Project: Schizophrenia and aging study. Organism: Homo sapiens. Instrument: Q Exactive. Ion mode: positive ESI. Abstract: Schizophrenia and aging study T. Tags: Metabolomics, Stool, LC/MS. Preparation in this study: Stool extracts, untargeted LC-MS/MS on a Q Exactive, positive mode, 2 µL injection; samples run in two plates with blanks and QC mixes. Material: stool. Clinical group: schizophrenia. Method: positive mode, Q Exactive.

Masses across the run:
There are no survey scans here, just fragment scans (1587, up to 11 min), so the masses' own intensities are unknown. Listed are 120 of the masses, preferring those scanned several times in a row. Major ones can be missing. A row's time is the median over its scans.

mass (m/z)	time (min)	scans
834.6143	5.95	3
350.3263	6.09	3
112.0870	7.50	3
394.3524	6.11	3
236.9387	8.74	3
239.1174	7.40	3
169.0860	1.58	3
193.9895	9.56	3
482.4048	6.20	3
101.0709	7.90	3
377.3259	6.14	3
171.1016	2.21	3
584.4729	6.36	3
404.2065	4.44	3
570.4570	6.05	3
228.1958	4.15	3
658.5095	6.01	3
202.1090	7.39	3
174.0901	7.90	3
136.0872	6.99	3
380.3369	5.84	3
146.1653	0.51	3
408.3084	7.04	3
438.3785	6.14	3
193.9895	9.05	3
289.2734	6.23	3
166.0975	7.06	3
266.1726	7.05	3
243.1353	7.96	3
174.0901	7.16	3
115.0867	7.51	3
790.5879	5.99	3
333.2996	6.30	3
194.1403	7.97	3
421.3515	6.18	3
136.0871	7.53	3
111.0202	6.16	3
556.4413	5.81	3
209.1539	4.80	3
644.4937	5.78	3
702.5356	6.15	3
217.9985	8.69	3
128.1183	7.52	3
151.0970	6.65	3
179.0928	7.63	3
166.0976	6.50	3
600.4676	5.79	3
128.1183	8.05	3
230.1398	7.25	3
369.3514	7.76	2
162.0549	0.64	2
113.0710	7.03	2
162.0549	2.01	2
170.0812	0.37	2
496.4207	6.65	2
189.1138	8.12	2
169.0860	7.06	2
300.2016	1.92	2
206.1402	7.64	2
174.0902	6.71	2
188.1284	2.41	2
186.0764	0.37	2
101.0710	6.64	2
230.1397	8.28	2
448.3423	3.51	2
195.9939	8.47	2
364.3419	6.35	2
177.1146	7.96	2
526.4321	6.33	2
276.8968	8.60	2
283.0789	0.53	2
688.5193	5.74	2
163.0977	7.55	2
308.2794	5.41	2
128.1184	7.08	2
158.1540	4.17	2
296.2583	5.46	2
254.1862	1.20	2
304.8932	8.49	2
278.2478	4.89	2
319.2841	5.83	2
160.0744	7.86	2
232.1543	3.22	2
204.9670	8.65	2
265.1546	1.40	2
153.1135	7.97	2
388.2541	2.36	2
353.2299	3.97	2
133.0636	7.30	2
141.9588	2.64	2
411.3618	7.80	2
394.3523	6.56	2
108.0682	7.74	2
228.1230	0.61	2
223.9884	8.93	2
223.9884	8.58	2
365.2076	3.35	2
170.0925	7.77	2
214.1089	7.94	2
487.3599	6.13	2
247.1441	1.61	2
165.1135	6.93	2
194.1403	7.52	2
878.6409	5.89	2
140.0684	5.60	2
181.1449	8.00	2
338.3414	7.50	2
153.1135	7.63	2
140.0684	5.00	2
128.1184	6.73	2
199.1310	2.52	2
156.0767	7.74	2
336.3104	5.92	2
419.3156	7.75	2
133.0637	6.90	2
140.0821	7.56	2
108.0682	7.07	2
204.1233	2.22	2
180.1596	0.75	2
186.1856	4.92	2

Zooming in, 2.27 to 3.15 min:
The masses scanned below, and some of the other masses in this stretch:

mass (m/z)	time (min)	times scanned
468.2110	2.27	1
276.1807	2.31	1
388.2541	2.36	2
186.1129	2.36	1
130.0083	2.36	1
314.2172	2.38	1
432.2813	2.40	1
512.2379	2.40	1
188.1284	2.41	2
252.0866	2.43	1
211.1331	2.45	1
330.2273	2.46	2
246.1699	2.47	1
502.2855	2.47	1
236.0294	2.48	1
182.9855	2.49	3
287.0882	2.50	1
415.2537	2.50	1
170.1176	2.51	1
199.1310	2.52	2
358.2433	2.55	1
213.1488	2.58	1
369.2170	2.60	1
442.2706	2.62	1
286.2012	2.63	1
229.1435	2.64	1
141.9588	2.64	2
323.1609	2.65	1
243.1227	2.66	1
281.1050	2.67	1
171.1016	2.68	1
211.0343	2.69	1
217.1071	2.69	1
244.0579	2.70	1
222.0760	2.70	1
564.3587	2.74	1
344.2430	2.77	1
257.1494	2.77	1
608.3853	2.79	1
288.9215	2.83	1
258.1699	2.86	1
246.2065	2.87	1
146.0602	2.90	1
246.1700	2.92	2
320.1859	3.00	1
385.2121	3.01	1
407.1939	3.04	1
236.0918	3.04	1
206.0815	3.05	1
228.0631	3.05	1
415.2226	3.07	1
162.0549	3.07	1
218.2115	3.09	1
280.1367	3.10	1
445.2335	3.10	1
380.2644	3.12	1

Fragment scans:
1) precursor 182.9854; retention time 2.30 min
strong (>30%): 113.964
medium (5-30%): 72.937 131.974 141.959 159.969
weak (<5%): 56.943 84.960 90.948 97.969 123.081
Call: Likely inorganic or metal-containing ion.

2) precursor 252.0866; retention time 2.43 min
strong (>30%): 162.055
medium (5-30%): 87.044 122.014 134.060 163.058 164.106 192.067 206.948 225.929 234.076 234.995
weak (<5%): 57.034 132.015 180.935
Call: Ion formula C12H14NO5+; adduct and structure open.
Annotated peaks:
- 57.034: C3H5O+
- 87.044: C4H7O2+
- 134.060: C8H8NO+
- 162.055: C9H8NO2+ loss of C3H6O3
- 192.067: C10H10NO3+ loss of C2H4O2
- 234.076: C12H12NO4+ loss of H2O

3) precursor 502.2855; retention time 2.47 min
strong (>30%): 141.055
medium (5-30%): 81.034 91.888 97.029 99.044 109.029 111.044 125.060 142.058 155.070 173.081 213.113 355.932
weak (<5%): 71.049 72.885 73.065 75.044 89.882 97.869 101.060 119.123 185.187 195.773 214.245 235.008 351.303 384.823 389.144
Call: Likely formula C21H40O12 ([M+NH4]+, ion C21H44NO12+).
Annotated peaks:
- 71.049: C4H7O+
- 73.065: C4H9O+
- 75.044: C3H7O2+
- 81.034: C5H5O+
- 97.029: C5H5O2+
- 99.044: C5H7O2+
- 101.060: C5H9O2+
- 109.029: C6H5O2+
- 111.044: C6H7O2+
- 125.060: C7H9O2+
- 141.055: C7H9O3+
- 155.070: C8H11O3+
- 173.081: C8H13O4+
- 213.113: C11H17O4+

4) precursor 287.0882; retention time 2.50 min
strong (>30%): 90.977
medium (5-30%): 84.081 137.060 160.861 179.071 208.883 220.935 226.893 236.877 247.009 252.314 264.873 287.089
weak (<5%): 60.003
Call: By mass alone: 137.060 C8H9O2+, 84.081 C5H10N+. Formula: undetermined. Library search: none.

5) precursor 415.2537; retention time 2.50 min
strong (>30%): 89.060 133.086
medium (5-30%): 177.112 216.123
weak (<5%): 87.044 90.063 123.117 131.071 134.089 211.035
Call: Level 3: C18H38O10 | [M+H]+ | Nonaethylene glycol or isomer | OCCOCCOCCOCCOCCOCCOCCOCCOCCO.
Annotated peaks:
- 87.044: C4H7O2+
- 89.060: C4H9O2+
- 131.071: C6H11O3+
- 133.086: C6H13O3+
- 177.112: C8H17O4+

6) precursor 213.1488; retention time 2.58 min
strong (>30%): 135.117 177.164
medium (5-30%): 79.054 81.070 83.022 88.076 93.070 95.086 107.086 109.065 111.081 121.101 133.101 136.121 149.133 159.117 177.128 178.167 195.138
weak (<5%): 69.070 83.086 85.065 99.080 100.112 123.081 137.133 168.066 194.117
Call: Likely formula C12H20O3 ([M+H]+, ion C12H21O3+).
Annotated peaks:
- 79.054: C6H7+
- 81.070: C6H9+
- 83.086: C6H11+
- 93.070: C7H9+
- 95.086: C7H11+
- 99.080: C6H11O+
- 107.086: C8H11+
- 109.065: C7H9O+
- 111.081: C7H11O+
- 121.101: C9H13+ loss of C3H8O3
- 123.081: C8H11O+ loss of C4H10O2
- 133.101: C10H13+
- 135.117: C10H15+ loss of C2H6O3
- 149.133: C11H17+ loss of CH2O2 + H2O
- 159.117: C12H15+ loss of 3 H2O
- 177.128: C12H17O+ loss of 2 H2O
- 195.138: C12H19O2+ loss of H2O
Structure candidates for C12H20O3 [M+H]+, most likely first:
- cucurbic acid, CCC=CCC1C(O)CCC1CC(=O)O 49%
- CCC=CCC1CCC(O)C1CC(=O)O 4%
- CCCCCC12OC(=O)CC1CCC2O 3%
- other 44%

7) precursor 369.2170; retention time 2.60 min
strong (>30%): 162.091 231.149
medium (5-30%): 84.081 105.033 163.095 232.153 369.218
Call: Likely formula C22H28N2O3 ([M+H]+, ion C22H29N2O3+).
Annotated peaks:
- 84.081: C5H10N+
- 105.033: C7H5O+
- 162.091: C10H12NO+
- 231.149: C14H19N2O+
- 369.218: C22H29N2O3+ precursor

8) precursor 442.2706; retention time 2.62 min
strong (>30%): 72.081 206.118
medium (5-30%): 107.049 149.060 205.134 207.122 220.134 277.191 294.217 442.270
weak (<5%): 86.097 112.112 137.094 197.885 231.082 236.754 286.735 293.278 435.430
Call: Likely formula C25H35N3O4 ([M+H]+, ion C25H36N3O4+).
Annotated peaks:
- 72.081: C4H10N+
- 107.049: C7H7O+
- 149.060: C9H9O2+
- 205.134: C12H17N2O+
- 206.118: C12H16NO2+
- 220.134: C13H18NO2+
- 277.191: C16H25N2O2+
- 294.217: C16H28N3O2+
- 442.270: C25H36N3O4+ precursor
Structure candidates for C25H35N3O4 [M+H]+, most likely first:
- NCCCCN(CCCNC(=O)CCc1ccc(O)cc1)C(=O)CCc1ccc(O)cc1 (in silico) 17%
- O=C(CCc1ccc(O)cc1)NCCCCNCCCNC(=O)CCc1ccc(O)cc1 (in silico) 3%
- other 80%

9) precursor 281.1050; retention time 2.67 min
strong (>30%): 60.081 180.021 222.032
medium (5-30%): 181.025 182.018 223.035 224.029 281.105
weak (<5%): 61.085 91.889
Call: Likely formula C14H18ClN2O2 ([M]+, ion C14H18ClN2O2+).
Annotated peaks:
- 60.081: C3H10N+
- 180.021: C9H7ClNO+
- 222.032: C11H9ClNO2+ loss of C3H9N
- 281.105: C14H18ClN2O2+ precursor
Structure candidates for C14H18ClN2O2 [M]+, most likely first:
- C[N+](C)(C)C(Cc1c[nH]c2ccc(Cl)cc12)C(=O)O (in silico) 7%
- C[N+](C)(C)C(Cc1c[nH]c2c(Cl)cccc12)C(=O)O (in silico) 5%
- other 88%

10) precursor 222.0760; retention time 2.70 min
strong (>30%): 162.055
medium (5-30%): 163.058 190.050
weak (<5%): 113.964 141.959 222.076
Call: Likely formula C11H11NO4 ([M+H]+, ion C11H12NO4+).
Annotated peaks:
- 162.055: C9H8NO2+ loss of C2H4O2
- 190.050: C10H8NO3+ loss of CH4O
- 222.076: C11H12NO4+ precursor
Structure candidates for C11H11NO4 [M+H]+, most likely first:
- Methyl 5-hydroxyoxindole-3-acetate, COC(=O)CC1C(=O)Nc2ccc(O)cc21 12%
- other 88%

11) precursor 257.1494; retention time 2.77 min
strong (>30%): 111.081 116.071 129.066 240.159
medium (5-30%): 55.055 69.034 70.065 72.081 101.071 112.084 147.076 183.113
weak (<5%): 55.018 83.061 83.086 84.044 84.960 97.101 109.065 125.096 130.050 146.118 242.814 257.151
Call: Ion formula probably C12H21N2O4+.
Annotated peaks:
- 55.055: C4H7+
- 69.034: C4H5O+
- 70.065: C4H8N+
- 72.081: C4H10N+
- 83.061: C4H7N2+
- 83.086: C6H11+
- 97.101: C7H13+
- 101.071: C4H9N2O+
- 109.065: C7H9O+
- 111.081: C7H11O+
- 116.071: C5H10NO2+
- 125.096: C8H13O+
- 129.066: C5H9N2O2+
- 130.050: C5H8NO3+
- 146.118: C7H16NO2+
- 147.076: C5H11N2O3+
- 183.113: C9H15N2O2+ loss of C3H6O2
- 257.151: C12H21N2O4+ precursor
Structure candidates for C12H20N2O4 [M+H]+, most likely first:
- N(2)-[(2E)-3-methylhex-2-enoyl]-glutamine, CCCC(C)=CC(=O)NC(CCC(N)=O)C(=O)O 10%
- 5-amino-2-(3-methylidenehexanoylamino)-5-oxopentanoic acid, C=C(CCC)CC(=O)NC(CCC(N)=O)C(=O)O 7%
- C=CCCCCC(=O)NC(CCC(N)=O)C(=O)O (in silico) 4%
- other 79%

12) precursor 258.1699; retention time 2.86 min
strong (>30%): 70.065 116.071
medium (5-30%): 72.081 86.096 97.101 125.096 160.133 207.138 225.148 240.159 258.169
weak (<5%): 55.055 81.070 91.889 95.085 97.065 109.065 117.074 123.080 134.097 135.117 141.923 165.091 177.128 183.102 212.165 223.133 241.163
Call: Level 3: related to the [M+H]+ ion of 3-hydroxynonanoyl proline, CCCCCCC(O)CC(=O)N1CCCC1C(=O)O, with -CH2 (-14.0157 Da). (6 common, 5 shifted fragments) Ion C13H24NO4+, neutral C13H23NO4. Treat the relationship as a lead only.
Annotated peaks:
- 55.055: C4H7+
- 70.065: C4H8N+
- 81.070: C6H9+
- 95.085: C7H11+
- 97.065: C6H9O+
- 97.101: C7H13+
- 116.071: C5H10NO2+
- 125.096: C8H13O+
- 212.165: C12H22NO2+ loss of CH2O2
- 240.159: C13H22NO3+ loss of H2O
- 258.169: C13H24NO4+ precursor

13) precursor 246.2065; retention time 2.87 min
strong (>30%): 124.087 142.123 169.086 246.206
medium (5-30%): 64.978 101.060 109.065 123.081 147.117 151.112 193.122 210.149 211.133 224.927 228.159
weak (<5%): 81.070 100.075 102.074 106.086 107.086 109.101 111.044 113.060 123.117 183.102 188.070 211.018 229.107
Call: By mass alone: 142.123 C8H16NO+, 101.060 C5H9O2+. Formula: undetermined. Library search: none.

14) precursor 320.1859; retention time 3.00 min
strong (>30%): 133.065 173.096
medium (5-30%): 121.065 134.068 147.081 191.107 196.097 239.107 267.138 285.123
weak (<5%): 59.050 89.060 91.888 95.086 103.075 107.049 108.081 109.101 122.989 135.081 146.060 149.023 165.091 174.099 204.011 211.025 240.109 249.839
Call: Likely formula C18H22O4 ([M+NH4]+, ion C18H26NO4+).
Annotated peaks:
- 107.049: C7H7O+
- 121.065: C8H9O+
- 133.065: C9H9O+
- 147.081: C10H11O+
- 173.096: C12H13O+
- 191.107: C12H15O2+
- 196.097: C10H14NO3+
- 239.107: C16H15O2+
- 267.138: C18H19O2+ loss of 2 H2O + NH3
Structure candidates for C18H22O4 [M+NH4]+, most likely first:
- Enterodiol, OCC(Cc1cccc(O)c1)C(CO)Cc1cccc(O)c1 23%
- other 77%

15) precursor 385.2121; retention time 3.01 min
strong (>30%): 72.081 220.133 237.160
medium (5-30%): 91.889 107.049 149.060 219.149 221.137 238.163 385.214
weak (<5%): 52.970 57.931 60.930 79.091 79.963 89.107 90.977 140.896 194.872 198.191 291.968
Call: Ion formula C22H29N2O4+; adduct and structure open.
Annotated peaks:
- 72.081: C4H10N+
- 107.049: C7H7O+
- 149.060: C9H9O2+
- 219.149: C13H19N2O+
- 220.133: C13H18NO2+
- 237.160: C13H21N2O2+
- 385.214: C22H29N2O4+ precursor

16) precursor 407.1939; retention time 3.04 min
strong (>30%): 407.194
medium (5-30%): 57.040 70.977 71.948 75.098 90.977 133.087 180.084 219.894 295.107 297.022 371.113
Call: Ion formula C22H28N2NaO4+; adduct and structure open. This ion alone may not settle the call.

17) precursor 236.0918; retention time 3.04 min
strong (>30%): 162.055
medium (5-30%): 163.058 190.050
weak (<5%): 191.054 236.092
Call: Likely formula C12H13NO4 ([M+H]+, ion C12H14NO4+).
Annotated peaks:
- 162.055: C9H8NO2+ loss of C3H6O2
- 190.050: C10H8NO3+ loss of C2H6O
- 236.092: C12H14NO4+ precursor
Structure candidates for C12H13NO4 [M+H]+, most likely first:
- CCOC(=O)CC1C(=O)Nc2ccc(O)cc21 (in silico) 11%
- other 89%

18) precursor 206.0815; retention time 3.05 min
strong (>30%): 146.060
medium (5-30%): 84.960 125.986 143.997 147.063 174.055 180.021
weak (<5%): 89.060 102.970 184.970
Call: Likely calcium adduct ion: CaC5H16N3O3+.

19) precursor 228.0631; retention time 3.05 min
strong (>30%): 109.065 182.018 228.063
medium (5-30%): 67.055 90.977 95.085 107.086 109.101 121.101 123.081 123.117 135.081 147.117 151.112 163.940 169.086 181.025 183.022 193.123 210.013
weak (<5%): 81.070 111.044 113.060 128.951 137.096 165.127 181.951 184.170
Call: By mass alone: 135.081 C9H11O+, 109.065 C7H9O+, 67.055 C5H7+. Formula: undetermined. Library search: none.

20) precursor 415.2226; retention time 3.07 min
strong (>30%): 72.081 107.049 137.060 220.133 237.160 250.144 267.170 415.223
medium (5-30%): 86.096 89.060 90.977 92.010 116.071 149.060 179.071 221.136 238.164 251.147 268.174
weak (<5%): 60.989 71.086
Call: Likely formula C23H30N2O5 ([M+H]+, ion C23H31N2O5+).
Annotated peaks:
- 71.086: C5H11+
- 72.081: C4H10N+
- 86.096: C5H12N+
- 107.049: C7H7O+
- 116.071: C5H10NO2+
- 137.060: C8H9O2+
- 149.060: C9H9O2+
- 179.071: C10H11O3+
- 220.133: C13H18NO2+
- 237.160: C13H21N2O2+
- 250.144: C14H20NO3+
- 267.170: C14H23N2O3+
- 415.223: C23H31N2O5+ precursor
Structure candidates for C23H30N2O5 [M+H]+, most likely first:
- COc1cc(CCC(=O)NCCCCNC(=O)CCc2ccc(O)cc2)ccc1O (in silico) 21%
- other 79%

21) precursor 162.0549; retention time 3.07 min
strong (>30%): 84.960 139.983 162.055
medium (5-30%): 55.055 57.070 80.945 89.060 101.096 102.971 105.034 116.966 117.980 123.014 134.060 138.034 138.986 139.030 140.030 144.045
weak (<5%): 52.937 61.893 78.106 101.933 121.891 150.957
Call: Ion formula probably C9H8NO2+. May be an in-source fragment. Much of the strong signal is not assigned to this ion.

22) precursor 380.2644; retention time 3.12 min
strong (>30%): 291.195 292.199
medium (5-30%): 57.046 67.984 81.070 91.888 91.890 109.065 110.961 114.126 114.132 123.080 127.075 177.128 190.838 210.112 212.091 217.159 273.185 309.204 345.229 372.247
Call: Likely formula C18H34O7 ([M+NH4]+, ion C18H38NO7+).
Annotated peaks:
- 81.070: C6H9+
- 109.065: C7H9O+
- 123.080: C8H11O+
- 127.075: C7H11O2+
- 177.128: C12H17O+
- 217.159: C15H21O+
- 291.195: C18H27O3+
- 345.229: C18H33O6+ loss of H2O + NH3

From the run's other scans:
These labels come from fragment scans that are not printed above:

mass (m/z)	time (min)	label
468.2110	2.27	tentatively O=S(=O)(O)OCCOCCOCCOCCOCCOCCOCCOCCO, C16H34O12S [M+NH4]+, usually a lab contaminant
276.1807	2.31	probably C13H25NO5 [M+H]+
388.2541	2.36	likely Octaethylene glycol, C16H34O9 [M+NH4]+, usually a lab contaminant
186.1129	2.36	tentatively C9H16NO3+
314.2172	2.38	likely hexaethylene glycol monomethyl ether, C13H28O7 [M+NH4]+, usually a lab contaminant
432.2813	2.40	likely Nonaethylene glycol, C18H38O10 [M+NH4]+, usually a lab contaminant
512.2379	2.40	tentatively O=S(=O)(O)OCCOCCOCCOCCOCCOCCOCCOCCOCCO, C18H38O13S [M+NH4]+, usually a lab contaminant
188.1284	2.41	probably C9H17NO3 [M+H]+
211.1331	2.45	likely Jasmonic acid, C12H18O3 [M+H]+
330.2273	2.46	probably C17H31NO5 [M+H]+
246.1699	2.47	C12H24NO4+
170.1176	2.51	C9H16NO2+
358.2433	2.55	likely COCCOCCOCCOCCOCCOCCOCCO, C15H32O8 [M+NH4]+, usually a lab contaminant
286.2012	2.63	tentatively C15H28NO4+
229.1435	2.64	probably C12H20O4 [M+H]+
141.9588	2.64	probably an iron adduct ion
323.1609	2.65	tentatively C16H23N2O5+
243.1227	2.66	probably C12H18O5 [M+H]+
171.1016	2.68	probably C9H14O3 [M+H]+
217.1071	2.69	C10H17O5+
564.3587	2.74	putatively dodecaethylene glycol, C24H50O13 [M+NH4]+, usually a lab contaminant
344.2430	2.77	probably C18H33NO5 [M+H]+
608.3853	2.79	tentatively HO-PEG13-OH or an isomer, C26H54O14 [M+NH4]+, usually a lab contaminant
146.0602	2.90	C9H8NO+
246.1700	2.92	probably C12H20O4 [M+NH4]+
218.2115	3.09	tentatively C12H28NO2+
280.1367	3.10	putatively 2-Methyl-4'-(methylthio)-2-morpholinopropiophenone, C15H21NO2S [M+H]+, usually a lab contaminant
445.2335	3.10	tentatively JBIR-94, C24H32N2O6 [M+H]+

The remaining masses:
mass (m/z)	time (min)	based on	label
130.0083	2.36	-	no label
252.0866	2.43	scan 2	C12H14NO5+
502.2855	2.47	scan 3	probably C21H40O12 [M+NH4]+
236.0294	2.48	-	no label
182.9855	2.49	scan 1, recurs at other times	probably an inorganic or metal-containing ion (perhaps background, or a peak's tail)
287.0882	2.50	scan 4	no label
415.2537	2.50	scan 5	tentatively Nonaethylene glycol or an isomer, C18H38O10 [M+H]+, usually a lab contaminant
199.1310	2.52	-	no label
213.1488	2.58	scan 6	probably C12H20O3 [M+H]+
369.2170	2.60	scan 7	probably C22H28N2O3 [M+H]+
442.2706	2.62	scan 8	probably C25H35N3O4 [M+H]+
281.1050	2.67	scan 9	probably C14H18ClN2O2 [M]+
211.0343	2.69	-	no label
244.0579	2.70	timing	probably [M+Na]+ of the molecule that gives 222.0760 (C11H11NO4)
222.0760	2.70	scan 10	probably C11H11NO4 [M+H]+
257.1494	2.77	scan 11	tentatively C12H21N2O4+
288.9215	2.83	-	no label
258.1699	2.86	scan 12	probably C13H23NO4 [M+H]+
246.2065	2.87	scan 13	no label
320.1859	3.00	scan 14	probably C18H22O4 [M+NH4]+
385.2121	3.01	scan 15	C22H29N2O4+
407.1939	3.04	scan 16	probably C22H28N2NaO4+
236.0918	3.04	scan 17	probably C12H13NO4 [M+H]+
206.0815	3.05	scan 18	probably a calcium adduct ion
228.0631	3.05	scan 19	no label
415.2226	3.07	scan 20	probably C23H30N2O5 [M+H]+
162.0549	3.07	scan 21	tentatively C9H8NO2+ (the spectrum may be mixed)
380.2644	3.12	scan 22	probably C18H34O7 [M+NH4]+

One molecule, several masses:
- At 2.70 min, 2 masses probably come from one molecule, C11H11NO4: 222.0760 [M+H]+ and 244.0579 [M+Na]+.